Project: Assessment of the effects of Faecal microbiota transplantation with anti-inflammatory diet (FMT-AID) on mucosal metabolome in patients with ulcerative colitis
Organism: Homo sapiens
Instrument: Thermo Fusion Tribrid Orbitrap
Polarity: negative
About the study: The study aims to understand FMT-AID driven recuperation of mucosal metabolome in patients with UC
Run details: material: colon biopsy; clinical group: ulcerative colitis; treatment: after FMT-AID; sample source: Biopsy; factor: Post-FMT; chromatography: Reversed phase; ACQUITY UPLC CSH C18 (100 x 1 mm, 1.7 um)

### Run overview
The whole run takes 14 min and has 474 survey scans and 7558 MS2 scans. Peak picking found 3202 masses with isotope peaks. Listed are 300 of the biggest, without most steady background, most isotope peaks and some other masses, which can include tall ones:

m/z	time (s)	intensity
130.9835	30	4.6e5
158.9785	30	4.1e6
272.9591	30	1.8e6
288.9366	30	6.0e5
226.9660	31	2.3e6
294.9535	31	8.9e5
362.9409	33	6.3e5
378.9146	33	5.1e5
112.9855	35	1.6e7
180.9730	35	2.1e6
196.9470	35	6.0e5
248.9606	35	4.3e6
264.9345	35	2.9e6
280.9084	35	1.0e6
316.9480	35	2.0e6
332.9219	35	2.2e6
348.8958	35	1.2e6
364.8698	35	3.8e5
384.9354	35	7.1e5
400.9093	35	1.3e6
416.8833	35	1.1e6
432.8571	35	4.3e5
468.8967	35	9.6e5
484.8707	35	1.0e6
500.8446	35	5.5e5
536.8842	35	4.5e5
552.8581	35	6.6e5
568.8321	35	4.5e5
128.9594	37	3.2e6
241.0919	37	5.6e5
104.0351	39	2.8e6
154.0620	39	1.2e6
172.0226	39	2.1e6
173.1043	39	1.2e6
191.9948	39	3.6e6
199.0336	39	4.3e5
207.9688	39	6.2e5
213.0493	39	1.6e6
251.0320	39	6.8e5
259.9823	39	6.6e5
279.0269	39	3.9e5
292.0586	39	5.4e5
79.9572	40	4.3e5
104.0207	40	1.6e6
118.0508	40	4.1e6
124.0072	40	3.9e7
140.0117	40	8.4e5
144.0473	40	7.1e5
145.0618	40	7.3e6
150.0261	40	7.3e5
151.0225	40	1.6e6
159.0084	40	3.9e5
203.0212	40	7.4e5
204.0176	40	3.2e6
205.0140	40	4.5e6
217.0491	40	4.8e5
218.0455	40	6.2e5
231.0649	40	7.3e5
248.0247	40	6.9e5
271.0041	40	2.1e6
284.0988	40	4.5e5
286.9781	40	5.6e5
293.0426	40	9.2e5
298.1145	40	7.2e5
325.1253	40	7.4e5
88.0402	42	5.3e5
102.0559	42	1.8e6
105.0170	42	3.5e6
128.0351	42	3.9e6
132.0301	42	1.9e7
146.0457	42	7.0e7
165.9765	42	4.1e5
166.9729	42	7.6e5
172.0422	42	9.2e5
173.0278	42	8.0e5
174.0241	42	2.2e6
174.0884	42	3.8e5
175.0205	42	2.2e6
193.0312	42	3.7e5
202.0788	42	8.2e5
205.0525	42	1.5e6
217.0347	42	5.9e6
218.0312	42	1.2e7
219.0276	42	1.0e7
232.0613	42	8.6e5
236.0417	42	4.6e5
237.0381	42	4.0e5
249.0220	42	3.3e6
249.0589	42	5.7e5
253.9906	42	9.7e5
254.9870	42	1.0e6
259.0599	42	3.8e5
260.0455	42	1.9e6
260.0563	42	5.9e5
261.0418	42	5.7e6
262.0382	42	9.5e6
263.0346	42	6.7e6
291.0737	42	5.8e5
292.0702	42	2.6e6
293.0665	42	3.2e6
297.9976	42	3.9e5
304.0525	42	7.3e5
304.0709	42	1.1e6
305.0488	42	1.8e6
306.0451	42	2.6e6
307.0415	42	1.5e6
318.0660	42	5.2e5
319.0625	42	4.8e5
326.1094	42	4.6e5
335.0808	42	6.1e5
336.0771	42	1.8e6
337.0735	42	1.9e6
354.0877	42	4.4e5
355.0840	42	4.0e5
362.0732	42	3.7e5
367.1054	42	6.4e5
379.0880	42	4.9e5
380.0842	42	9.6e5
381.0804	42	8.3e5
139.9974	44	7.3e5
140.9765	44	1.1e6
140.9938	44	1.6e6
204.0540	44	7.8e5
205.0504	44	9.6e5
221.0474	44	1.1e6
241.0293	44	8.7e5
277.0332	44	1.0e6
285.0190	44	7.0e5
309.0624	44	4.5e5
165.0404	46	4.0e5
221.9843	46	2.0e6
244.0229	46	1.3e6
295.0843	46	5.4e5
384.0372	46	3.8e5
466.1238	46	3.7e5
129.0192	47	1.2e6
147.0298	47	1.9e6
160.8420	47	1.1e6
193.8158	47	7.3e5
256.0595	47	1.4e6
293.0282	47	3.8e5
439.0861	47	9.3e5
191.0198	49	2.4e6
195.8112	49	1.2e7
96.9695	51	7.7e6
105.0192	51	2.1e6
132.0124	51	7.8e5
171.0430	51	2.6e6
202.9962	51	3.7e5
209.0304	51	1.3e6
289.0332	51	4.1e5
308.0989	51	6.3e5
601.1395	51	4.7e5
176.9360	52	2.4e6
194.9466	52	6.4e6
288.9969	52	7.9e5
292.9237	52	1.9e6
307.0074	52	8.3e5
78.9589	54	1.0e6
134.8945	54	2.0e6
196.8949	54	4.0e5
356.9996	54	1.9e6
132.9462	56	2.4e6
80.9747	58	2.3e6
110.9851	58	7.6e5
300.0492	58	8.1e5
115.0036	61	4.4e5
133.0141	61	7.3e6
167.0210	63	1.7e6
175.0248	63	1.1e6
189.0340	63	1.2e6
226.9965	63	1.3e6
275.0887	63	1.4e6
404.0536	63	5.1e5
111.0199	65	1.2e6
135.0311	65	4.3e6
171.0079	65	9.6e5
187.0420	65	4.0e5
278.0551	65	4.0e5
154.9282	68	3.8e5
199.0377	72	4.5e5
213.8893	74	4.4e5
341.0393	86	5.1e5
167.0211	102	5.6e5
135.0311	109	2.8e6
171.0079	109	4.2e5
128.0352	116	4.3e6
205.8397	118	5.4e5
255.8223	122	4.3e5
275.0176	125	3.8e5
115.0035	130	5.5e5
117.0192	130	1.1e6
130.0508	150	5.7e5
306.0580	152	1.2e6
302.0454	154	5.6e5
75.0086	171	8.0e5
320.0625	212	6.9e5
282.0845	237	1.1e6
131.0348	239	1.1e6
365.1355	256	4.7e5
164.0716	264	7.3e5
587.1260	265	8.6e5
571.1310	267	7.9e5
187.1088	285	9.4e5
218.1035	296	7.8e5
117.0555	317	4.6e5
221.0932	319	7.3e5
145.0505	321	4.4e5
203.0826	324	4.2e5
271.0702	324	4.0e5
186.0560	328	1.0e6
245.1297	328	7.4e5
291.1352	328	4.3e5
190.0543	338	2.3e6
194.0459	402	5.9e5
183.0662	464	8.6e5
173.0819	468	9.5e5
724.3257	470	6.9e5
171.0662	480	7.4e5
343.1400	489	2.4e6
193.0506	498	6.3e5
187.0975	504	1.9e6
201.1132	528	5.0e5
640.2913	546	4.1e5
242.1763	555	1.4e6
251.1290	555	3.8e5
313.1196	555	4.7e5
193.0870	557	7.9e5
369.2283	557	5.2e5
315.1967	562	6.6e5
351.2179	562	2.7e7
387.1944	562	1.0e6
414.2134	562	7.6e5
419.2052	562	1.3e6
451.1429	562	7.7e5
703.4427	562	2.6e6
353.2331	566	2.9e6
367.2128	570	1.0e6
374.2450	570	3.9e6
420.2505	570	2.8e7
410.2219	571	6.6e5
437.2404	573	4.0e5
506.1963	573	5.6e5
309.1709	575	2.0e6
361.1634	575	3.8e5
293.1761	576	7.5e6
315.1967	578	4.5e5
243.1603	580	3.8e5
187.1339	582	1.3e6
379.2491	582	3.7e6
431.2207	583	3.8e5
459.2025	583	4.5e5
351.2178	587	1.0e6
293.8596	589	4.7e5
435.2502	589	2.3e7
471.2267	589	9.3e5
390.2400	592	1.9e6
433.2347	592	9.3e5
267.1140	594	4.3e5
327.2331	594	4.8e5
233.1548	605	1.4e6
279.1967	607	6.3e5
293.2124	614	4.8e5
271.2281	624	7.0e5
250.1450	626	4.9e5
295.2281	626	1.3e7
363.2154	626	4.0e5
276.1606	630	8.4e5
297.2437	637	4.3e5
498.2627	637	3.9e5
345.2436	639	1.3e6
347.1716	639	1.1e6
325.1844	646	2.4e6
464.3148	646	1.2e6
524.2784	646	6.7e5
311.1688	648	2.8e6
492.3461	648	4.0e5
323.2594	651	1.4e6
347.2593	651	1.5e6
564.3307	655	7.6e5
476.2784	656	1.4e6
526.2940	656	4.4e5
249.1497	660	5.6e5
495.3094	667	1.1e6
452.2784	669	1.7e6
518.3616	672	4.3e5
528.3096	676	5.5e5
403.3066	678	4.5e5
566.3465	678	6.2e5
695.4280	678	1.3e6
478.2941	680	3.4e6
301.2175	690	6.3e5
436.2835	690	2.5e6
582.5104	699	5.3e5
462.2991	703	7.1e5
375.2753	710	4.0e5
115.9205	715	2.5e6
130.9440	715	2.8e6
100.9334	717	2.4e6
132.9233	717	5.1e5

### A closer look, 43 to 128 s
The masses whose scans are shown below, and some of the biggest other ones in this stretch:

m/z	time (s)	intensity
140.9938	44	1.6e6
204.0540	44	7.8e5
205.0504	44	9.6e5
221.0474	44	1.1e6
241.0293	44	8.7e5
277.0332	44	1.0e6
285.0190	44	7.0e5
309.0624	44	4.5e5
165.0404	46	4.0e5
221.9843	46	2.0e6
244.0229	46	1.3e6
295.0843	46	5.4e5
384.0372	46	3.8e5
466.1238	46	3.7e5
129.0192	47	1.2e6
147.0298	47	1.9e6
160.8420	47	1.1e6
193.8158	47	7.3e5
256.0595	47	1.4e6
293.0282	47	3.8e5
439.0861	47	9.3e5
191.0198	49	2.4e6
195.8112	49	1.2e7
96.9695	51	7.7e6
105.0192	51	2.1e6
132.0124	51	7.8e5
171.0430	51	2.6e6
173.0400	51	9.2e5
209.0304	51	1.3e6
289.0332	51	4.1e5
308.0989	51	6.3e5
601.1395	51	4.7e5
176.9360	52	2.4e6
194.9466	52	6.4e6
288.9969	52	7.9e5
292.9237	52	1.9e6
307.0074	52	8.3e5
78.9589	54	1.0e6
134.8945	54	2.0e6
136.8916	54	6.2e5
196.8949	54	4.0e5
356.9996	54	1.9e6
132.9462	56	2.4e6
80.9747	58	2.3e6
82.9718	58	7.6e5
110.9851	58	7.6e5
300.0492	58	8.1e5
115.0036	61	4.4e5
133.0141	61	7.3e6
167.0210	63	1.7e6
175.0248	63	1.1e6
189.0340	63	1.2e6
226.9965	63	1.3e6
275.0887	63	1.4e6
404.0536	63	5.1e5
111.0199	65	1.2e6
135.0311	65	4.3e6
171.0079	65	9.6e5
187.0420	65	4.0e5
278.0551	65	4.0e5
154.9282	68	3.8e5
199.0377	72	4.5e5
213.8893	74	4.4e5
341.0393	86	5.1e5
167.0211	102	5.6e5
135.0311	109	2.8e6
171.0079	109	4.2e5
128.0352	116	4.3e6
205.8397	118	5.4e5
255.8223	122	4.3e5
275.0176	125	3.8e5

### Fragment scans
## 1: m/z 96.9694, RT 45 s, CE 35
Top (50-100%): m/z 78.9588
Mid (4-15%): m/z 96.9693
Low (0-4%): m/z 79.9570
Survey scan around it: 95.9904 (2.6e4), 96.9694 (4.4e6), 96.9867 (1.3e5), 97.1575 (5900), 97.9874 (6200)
Tentative composition H2O4P-. This ion alone may not settle the call. Confidence 0.51.
Peaks: 78.9588: O3P- (H2O lost) | 96.9693: H2O4P- (precursor)

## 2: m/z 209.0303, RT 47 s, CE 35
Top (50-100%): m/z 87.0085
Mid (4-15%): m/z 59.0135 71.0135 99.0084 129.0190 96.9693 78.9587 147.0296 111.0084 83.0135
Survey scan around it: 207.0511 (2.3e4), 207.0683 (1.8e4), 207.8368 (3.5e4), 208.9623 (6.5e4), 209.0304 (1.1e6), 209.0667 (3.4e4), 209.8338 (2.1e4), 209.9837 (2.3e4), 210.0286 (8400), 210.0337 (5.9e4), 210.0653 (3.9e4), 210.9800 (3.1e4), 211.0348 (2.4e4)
Likely formula C6H10O8 ([M-H]-, ion C6H9O8-). Confidence 0.99.
Chance of each structure for C6H10O8 [M-H]-: 0.08 2-hydroxy-2-(1,2,3-trihydroxypropyl)propanedioic acid, O=C(O)C(O)(C(=O)O)C(O)C(O)CO | 0.05 O=C(O)C(=O)C(O)C(O)C(O)C(O)O (in silico) | 0.87 none of these
Peaks: 59.0135: C2H3O2- (C4H6O6 lost) | 71.0135: C3H3O2- (C3H6O6 lost) | 83.0135: C4H3O2- (C2H6O6 lost) | 87.0085: C3H3O3- (C3H6O5 lost) | 99.0084: C4H3O3- (C2H6O5 lost) | 111.0084: C5H3O3- | 129.0190: C5H5O4- (CH4O4 lost) | 147.0296: C5H7O5- (CH2O3 lost)

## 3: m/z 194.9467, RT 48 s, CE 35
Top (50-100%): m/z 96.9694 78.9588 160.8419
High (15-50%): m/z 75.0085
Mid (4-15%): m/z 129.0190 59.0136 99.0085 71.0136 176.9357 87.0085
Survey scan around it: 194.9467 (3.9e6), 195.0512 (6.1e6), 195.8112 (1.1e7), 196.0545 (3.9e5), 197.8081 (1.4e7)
Reads as salt cluster ion (C2H5O6PK-). Confidence 0.97. The spectrum may be mixed.

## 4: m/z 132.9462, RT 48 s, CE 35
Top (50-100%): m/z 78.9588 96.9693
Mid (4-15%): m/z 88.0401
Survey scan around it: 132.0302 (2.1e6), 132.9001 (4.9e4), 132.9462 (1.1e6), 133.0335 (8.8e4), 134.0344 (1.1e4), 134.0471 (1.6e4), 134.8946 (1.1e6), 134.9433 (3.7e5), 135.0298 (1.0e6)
Precursor loses HCl to 96.9693.

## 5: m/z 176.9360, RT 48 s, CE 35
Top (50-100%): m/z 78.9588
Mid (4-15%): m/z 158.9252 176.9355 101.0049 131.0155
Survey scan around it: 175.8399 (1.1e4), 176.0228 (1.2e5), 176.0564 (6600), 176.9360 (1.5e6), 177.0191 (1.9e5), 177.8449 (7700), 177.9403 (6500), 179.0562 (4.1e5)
Likely inorganic or metal-containing ion. This scan alone may not settle the call. Confidence 0.78.

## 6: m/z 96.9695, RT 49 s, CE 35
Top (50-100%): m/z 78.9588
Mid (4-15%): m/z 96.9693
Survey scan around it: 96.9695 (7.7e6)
Tentative composition H2O4P-. This ion alone may not settle the call. Confidence 0.67.
Peaks: 78.9588: O3P- (H2O lost) | 96.9693: H2O4P- (precursor)

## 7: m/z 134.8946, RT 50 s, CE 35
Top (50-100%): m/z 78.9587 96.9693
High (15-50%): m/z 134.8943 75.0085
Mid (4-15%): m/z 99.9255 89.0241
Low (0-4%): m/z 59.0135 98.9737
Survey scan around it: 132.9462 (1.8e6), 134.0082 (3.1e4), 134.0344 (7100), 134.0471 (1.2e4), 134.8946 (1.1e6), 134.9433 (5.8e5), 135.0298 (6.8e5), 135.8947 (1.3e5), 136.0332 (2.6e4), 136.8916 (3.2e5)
Likely inorganic or metal-containing ion. Confidence 0.80. The spectrum may be mixed.

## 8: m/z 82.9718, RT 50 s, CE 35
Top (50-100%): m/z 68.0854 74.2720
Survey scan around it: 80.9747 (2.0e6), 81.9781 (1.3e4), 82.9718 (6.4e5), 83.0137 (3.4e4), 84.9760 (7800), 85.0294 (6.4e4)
Likely inorganic or metal-containing ion. This scan alone may not settle the call. Confidence 0.78.

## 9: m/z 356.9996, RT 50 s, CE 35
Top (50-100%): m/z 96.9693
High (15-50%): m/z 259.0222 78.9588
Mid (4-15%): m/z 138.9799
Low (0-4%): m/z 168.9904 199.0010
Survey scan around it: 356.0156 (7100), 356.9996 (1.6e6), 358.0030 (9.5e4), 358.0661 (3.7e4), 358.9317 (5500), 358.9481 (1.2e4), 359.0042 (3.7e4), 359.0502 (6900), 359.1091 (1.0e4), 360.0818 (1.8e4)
Composition C6H15O13P2-; not identified further. Confidence 0.99.
Peaks: 78.9588: O3P- | 96.9693: H2O4P- | 138.9799: C2H4O5P- | 259.0222: C6H12O9P- (H3PO4 lost)

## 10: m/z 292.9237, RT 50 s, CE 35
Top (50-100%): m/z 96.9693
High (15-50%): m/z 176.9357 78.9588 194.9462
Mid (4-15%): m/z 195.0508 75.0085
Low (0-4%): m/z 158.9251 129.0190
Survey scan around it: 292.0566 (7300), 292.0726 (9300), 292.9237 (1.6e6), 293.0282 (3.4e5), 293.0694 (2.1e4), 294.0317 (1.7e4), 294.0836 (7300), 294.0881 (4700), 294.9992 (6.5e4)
Likely inorganic or metal-containing ion. Confidence 0.80.

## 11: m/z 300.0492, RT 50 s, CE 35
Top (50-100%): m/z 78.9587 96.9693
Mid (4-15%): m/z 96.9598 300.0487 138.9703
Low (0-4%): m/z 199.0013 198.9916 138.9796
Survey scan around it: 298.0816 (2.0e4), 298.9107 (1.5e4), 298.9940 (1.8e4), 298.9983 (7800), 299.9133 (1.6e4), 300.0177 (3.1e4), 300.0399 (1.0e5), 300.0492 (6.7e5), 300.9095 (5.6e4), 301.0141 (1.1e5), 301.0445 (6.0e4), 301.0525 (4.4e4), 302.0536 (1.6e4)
[M-H]- of C8H16NO9P; best candidate, uncertain: N-Acetyl-D-Glucosamine 6-Phosphate, CC(=O)NC1C(O)OC(COP(=O)(O)O)C(O)C1O. Confidence 0.61.
Chance of each structure for C8H16NO9P [M-H]-: 0.61 N-Acetyl-D-Glucosamine 6-Phosphate, CC(=O)NC1C(O)OC(COP(=O)(O)O)C(O)C1O | 0.07 CC(=O)NC(C=O)C(O)C(O)C(O)COP(=O)(O)O | 0.32 none of these
Peaks: 78.9587: O3P- | 96.9693: H2O4P- | 300.0487: C8H15NO9P- (precursor)

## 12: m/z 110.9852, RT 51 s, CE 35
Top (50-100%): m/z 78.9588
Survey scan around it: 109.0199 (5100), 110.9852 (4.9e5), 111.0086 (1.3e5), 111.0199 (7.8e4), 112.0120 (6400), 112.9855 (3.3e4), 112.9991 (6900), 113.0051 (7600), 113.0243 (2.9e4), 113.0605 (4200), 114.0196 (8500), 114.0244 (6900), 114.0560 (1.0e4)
Likely Methyl dihydrogen phosphate, COP(=O)(O)O (CH5O4P, [M-H]-). Confidence 0.81.
Chance of each structure for CH5O4P [M-H]-: 0.81 Methyl dihydrogen phosphate, COP(=O)(O)O | 0.19 none of these
Peaks: 78.9588: O3P- metaphosphate

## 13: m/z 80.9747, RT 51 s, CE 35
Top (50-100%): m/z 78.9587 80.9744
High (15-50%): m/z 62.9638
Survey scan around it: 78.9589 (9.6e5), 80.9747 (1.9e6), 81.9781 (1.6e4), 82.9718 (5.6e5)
Composition H2O3P-; not identified further. May be an in-source fragment.

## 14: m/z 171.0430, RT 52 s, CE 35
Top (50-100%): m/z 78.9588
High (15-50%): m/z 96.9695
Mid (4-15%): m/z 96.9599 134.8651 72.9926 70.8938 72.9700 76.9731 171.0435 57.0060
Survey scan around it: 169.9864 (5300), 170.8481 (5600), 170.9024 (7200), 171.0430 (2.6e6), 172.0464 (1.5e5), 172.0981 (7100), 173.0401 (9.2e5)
Likely inorganic or metal-containing ion. Confidence 0.80.

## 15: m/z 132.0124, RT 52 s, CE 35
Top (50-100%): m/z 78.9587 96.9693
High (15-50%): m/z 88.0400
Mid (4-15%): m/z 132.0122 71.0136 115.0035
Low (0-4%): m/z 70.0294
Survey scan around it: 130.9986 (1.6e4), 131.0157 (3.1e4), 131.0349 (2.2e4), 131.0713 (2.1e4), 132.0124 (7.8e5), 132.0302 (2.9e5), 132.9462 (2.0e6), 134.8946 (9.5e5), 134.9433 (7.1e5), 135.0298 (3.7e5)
Likely inorganic or metal-containing ion. Confidence 0.80.

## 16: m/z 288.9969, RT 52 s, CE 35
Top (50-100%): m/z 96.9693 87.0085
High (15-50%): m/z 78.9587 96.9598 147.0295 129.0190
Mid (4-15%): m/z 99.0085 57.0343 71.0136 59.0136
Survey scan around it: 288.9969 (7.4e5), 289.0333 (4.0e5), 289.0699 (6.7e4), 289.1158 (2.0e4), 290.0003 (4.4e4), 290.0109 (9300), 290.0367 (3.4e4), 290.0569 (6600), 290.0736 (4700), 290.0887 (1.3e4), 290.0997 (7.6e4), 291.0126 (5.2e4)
Likely formula C6H11O11P ([M-H]-, ion C6H10O11P-). Confidence 0.99.
Chance of each structure for C6H11O11P [M-H]-: 0.08 O=C(O)C(O)(C(=O)O)C(O)C(O)COP(=O)(O)O (in silico) | 0.07 2,3,4-trihydroxy-5-phosphonooxyhexanedioic acid, O=C(O)C(O)C(O)C(O)C(OP(=O)(O)O)C(=O)O | 0.05 2,3,5-trihydroxy-4-phosphonooxyadipic acid, O=C(O)C(O)C(O)C(OP(=O)(O)O)C(O)C(=O)O | 0.03 O=C(O)C(=O)C(O)C(O)C(O)C(O)OP(=O)(O)O (in silico) | 0.77 none of these
Peaks: 57.0343: C3H5O- | 59.0136: C2H3O2- | 71.0136: C3H3O2- | 78.9587: O3P- | 87.0085: C3H3O3- | 96.9693: H2O4P- (C6H8O7 lost) | 99.0085: C4H3O3- (C2H7O8P lost) | 129.0190: C5H5O4- (CH5O7P lost) | 147.0295: C5H7O5- (CH3O6P lost)

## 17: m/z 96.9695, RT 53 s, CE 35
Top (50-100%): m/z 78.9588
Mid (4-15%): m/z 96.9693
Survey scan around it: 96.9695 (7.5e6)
Composition H2O4P-; not identified further. May be an in-source fragment. Confidence 0.91.
Peaks: 78.9588: O3P- (H2O lost) | 96.9693: H2O4P- (precursor)

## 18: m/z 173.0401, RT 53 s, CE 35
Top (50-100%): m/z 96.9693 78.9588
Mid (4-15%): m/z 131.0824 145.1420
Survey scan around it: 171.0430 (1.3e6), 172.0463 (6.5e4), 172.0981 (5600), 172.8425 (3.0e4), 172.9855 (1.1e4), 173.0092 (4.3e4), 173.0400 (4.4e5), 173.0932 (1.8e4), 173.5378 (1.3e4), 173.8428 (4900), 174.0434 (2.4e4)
Likely inorganic or metal-containing ion. Confidence 0.80.

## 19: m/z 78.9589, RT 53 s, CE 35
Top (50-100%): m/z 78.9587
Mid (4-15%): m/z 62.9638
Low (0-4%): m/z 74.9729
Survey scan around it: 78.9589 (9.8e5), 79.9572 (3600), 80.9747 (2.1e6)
Comes out with scan 11, whose fragments include this mass, so it may be a piece broken off in the ion source. Without that clue: Composition O3P-; not identified further. May be an in-source fragment.

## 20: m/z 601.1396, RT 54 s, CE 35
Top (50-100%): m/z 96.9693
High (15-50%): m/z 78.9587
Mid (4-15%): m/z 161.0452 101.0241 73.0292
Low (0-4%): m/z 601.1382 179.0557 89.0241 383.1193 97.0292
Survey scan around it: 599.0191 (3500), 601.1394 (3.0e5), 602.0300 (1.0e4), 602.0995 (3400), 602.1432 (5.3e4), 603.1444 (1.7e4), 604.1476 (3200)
Tentative formulas, best first: C18H34O20P-, score 0.57; C29H31O10P2-, score 0.28; C19H30N4O16P-, score 0.13. The first would be C18H35O20P as [M-H]-. Assuming C18H34O20P-: assigned product ions: 161.0452 C6H9O5-, 101.0241 C4H5O3-, 96.9693 H2O4P-, 78.9587 O3P-, 73.0292 C3H5O2-.

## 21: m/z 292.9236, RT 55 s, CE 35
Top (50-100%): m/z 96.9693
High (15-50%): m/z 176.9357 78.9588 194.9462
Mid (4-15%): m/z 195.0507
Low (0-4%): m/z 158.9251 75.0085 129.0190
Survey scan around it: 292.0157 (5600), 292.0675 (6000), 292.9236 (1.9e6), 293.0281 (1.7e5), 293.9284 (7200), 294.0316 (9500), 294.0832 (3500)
Likely inorganic or metal-containing ion. Confidence 0.80.

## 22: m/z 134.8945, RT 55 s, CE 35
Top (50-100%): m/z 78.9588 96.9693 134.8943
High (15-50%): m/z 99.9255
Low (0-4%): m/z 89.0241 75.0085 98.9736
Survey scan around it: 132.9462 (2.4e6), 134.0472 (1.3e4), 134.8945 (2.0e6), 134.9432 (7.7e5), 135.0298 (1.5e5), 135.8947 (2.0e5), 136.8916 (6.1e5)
Likely inorganic or metal-containing ion. Confidence 0.80.

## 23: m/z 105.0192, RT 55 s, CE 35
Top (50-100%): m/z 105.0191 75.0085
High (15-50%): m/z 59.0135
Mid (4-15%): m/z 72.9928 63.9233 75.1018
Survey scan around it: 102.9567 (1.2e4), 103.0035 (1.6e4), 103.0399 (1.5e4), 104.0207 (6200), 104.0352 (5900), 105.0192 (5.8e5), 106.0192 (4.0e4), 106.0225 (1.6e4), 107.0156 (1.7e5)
Composition C3H5O4-; not identified further. Confidence 0.99. Likely class: Organooxygen compounds.
Peaks: 59.0135: C2H3O2- (CH2O2 lost) | 72.9928: C2HO3- (CH4O lost) | 75.0085: C2H3O3- (CH2O lost) | 105.0191: C3H5O4- (precursor)

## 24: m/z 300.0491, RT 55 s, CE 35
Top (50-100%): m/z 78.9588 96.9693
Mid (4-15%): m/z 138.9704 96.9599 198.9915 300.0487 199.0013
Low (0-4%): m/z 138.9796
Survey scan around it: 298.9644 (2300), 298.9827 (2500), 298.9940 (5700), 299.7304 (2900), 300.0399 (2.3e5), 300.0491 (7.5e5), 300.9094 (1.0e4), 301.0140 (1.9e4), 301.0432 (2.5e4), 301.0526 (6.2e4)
Composition C8H15NO9P-; not identified further. Confidence 1.00.
Peaks: 78.9588: O3P- | 96.9693: H2O4P- | 199.0013: C4H8O7P- (C4H7NO2 lost) | 300.0487: C8H15NO9P- (precursor)

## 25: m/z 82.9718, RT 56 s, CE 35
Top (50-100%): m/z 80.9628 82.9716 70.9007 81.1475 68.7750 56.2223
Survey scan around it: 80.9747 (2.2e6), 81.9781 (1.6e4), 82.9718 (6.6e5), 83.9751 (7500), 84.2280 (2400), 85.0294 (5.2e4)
Likely inorganic or metal-containing ion. This scan alone may not settle the call. Confidence 0.78.

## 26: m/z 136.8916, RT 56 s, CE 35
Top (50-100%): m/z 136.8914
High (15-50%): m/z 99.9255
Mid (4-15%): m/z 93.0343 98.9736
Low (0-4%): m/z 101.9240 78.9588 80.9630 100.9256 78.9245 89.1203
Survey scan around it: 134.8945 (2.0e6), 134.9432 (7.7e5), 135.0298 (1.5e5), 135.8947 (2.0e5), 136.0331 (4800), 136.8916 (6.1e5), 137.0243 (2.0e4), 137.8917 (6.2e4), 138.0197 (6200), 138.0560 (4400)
Likely inorganic or metal-containing ion. Confidence 0.80.

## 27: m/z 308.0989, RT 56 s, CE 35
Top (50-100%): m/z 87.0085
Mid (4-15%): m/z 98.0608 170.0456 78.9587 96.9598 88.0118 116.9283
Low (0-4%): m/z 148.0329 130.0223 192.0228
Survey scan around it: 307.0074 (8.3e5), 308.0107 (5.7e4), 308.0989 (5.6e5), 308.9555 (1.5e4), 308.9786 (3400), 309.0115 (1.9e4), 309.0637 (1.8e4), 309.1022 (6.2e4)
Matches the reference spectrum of N-acetylneuraminate. Formula C11H19NO9, ion [M-H]-, structure CC(=O)NC1C(O)CC(O)(C(=O)O)OC1C(O)C(O)CO. Could also be Aceneuramic acid (CC(=O)NC(C(O)CC(=O)C(=O)O)C(O)C(O)C(O)CO).
Peaks: 87.0085: C3H3O3- | 98.0608: C5H8NO- | 170.0456: C7H8NO4- (C4H10O5 lost)

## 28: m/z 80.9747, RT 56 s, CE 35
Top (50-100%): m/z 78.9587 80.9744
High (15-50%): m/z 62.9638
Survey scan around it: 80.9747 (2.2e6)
Composition H2O3P-; not identified further. May be an in-source fragment.

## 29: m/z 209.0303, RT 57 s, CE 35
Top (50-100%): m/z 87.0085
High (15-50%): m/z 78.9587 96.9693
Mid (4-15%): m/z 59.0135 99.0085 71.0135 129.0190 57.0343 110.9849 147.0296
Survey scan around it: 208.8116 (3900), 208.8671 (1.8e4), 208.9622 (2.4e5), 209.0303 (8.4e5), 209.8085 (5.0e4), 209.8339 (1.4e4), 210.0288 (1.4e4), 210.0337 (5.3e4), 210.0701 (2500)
Likely formula C6H10O8 ([M-H]-, ion C6H9O8-). Confidence 0.99.
Chance of each structure for C6H10O8 [M-H]-: 0.08 2-hydroxy-2-(1,2,3-trihydroxypropyl)propanedioic acid, O=C(O)C(O)(C(=O)O)C(O)C(O)CO | 0.05 O=C(O)C(=O)C(O)C(O)C(O)C(O)O (in silico) | 0.87 none of these
Peaks: 57.0343: C3H5O- (C3H4O7 lost) | 59.0135: C2H3O2- (C4H6O6 lost) | 71.0135: C3H3O2- (C3H6O6 lost) | 87.0085: C3H3O3- (C3H6O5 lost) | 99.0085: C4H3O3- (C2H6O5 lost) | 129.0190: C5H5O4- (CH4O4 lost) | 147.0296: C5H7O5- (CH2O3 lost)

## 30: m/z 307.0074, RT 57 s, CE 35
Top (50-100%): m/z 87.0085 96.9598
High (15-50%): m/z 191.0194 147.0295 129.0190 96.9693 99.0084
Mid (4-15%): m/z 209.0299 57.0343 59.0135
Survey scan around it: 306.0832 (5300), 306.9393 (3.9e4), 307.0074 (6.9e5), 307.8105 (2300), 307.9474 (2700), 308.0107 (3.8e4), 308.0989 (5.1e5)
Composition C6H12O12P-; not identified further. This ion alone may not settle the call. Confidence 0.96.
Peaks: 57.0343: C3H5O- | 59.0135: C2H3O2- | 87.0085: C3H3O3- | 96.9693: H2O4P- | 99.0084: C4H3O3- | 129.0190: C5H5O4- | 147.0295: C5H7O5- (CH5O7P lost) | 209.0299: C6H9O8- (H3PO4 lost)

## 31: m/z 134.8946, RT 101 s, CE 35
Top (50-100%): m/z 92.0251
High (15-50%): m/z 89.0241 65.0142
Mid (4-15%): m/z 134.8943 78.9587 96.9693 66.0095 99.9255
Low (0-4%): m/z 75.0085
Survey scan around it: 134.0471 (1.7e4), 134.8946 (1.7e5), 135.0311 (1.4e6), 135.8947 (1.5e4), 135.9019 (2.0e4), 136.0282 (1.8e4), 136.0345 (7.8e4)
Unknown. The spectrum may be mixed.

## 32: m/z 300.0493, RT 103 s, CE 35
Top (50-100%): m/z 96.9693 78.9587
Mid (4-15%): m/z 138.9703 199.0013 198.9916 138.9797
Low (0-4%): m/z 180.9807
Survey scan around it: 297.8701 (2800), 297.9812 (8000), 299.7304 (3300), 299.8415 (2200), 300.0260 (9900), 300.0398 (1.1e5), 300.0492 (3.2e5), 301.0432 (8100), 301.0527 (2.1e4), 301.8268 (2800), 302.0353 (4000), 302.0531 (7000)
[M-H]- of C8H16NO9P; best candidate, uncertain: N-Acetyl-D-Glucosamine 6-Phosphate, CC(=O)NC1C(O)OC(COP(=O)(O)O)C(O)C1O. Confidence 0.61. Likely class: Organooxygen compounds.
Chance of each structure for C8H16NO9P [M-H]-: 0.61 N-Acetyl-D-Glucosamine 6-Phosphate, CC(=O)NC1C(O)OC(COP(=O)(O)O)C(O)C1O | 0.07 CC(=O)NC(C=O)C(O)C(O)C(O)COP(=O)(O)O | 0.32 none of these
Peaks: 78.9587: O3P- | 96.9693: H2O4P- | 138.9797: C2H4O5P- (C6H11NO4 lost) | 199.0013: C4H8O7P- (C4H7NO2 lost)

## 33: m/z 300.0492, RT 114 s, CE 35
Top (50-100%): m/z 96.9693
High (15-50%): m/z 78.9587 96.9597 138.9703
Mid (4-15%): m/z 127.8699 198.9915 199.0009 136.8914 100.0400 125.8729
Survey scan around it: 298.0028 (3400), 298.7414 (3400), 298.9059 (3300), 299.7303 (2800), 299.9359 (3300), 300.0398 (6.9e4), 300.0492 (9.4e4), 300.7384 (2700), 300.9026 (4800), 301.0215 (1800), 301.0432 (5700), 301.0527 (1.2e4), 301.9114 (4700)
Likely formula C8H16NO9P ([M-H]-, ion C8H15NO9P-). Confidence 0.99. Likely class: Organooxygen compounds.
Peaks: 78.9587: O3P- | 96.9693: H2O4P- | 100.0400: C4H6NO2- | 199.0009: C4H8O7P- (C4H7NO2 lost)

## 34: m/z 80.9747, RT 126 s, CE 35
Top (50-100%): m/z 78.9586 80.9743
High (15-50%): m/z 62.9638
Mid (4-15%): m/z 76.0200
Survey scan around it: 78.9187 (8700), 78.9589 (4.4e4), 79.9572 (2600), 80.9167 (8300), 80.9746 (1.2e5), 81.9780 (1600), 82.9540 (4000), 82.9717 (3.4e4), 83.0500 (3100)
Composition H2O3P-; not identified further. May be an in-source fragment.

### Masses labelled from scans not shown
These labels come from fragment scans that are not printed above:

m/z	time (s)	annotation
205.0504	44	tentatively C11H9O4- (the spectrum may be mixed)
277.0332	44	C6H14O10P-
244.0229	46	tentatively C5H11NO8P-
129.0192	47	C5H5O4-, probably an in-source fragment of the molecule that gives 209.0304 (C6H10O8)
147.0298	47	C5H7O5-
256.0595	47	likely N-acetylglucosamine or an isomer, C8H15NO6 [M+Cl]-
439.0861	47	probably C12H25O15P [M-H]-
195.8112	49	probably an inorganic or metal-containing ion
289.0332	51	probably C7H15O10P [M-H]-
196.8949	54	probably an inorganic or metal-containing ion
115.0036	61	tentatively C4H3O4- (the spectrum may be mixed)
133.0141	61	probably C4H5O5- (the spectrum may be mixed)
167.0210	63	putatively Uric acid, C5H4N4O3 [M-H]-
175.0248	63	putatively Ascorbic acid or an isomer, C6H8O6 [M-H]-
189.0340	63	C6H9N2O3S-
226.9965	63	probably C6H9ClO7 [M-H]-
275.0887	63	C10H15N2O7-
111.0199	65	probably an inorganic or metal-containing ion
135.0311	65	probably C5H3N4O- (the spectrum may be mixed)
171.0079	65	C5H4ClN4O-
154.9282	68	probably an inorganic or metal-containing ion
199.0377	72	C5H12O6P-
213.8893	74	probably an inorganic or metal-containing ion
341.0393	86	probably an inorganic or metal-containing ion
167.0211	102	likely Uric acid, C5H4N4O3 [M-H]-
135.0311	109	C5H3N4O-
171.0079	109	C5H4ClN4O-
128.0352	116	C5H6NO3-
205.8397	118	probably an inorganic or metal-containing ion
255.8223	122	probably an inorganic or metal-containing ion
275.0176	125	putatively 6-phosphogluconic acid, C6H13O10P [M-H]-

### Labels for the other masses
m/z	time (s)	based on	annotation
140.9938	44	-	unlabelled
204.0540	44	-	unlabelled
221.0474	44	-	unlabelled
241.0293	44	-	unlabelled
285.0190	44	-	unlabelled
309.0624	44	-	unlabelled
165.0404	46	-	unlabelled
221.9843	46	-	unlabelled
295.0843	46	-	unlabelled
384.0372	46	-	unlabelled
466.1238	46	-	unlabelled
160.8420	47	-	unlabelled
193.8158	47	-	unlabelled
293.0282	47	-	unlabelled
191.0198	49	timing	probably [M-H-H2O]- of the molecule that gives 209.0304 (C6H10O8)
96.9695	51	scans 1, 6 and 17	tentatively H2O4P-
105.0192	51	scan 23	C3H5O4-
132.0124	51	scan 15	probably an inorganic or metal-containing ion
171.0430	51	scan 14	probably an inorganic or metal-containing ion
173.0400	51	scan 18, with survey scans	probably an isotope peak of 171.0430
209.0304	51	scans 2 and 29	probably C6H10O8 [M-H]-
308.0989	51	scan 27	putatively N-acetylneuraminate or an isomer, C11H19NO9 [M-H]-
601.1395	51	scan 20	unlabelled
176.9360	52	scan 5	probably an inorganic or metal-containing ion
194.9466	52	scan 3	probably a salt cluster ion
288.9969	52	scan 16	probably C6H11O11P [M-H]-
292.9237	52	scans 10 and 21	probably an inorganic or metal-containing ion
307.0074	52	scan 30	probably C6H12O12P-
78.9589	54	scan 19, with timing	O3P-, probably an in-source fragment of the molecule that gives 300.0492 (tentatively N-Acetyl-D-Glucosamine 6-Phosphate)
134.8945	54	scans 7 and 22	probably an inorganic or metal-containing ion
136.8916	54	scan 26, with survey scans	probably an isotope peak of 134.8945
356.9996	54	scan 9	C6H15O13P2-
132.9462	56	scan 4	unlabelled
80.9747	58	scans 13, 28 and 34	probably H2O3P-
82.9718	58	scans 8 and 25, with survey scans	probably an isotope peak of 80.9747
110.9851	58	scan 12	likely Methyl dihydrogen phosphate, CH5O4P [M-H]-
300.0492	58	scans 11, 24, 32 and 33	tentatively N-Acetyl-D-Glucosamine 6-Phosphate, C8H16NO9P [M-H]-
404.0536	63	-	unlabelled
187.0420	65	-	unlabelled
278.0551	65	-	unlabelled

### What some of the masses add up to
- At 51 s, 3 masses probably come from one molecule, C6H10O8: 209.0304 [M-H]-, 191.0198 [M-H-H2O]- and 129.0192 fragment.
- At 58 s, 2 masses probably come from one molecule, tentatively N-Acetyl-D-Glucosamine 6-Phosphate (C8H16NO9P): 300.0492 [M-H]- and 78.9589 fragment.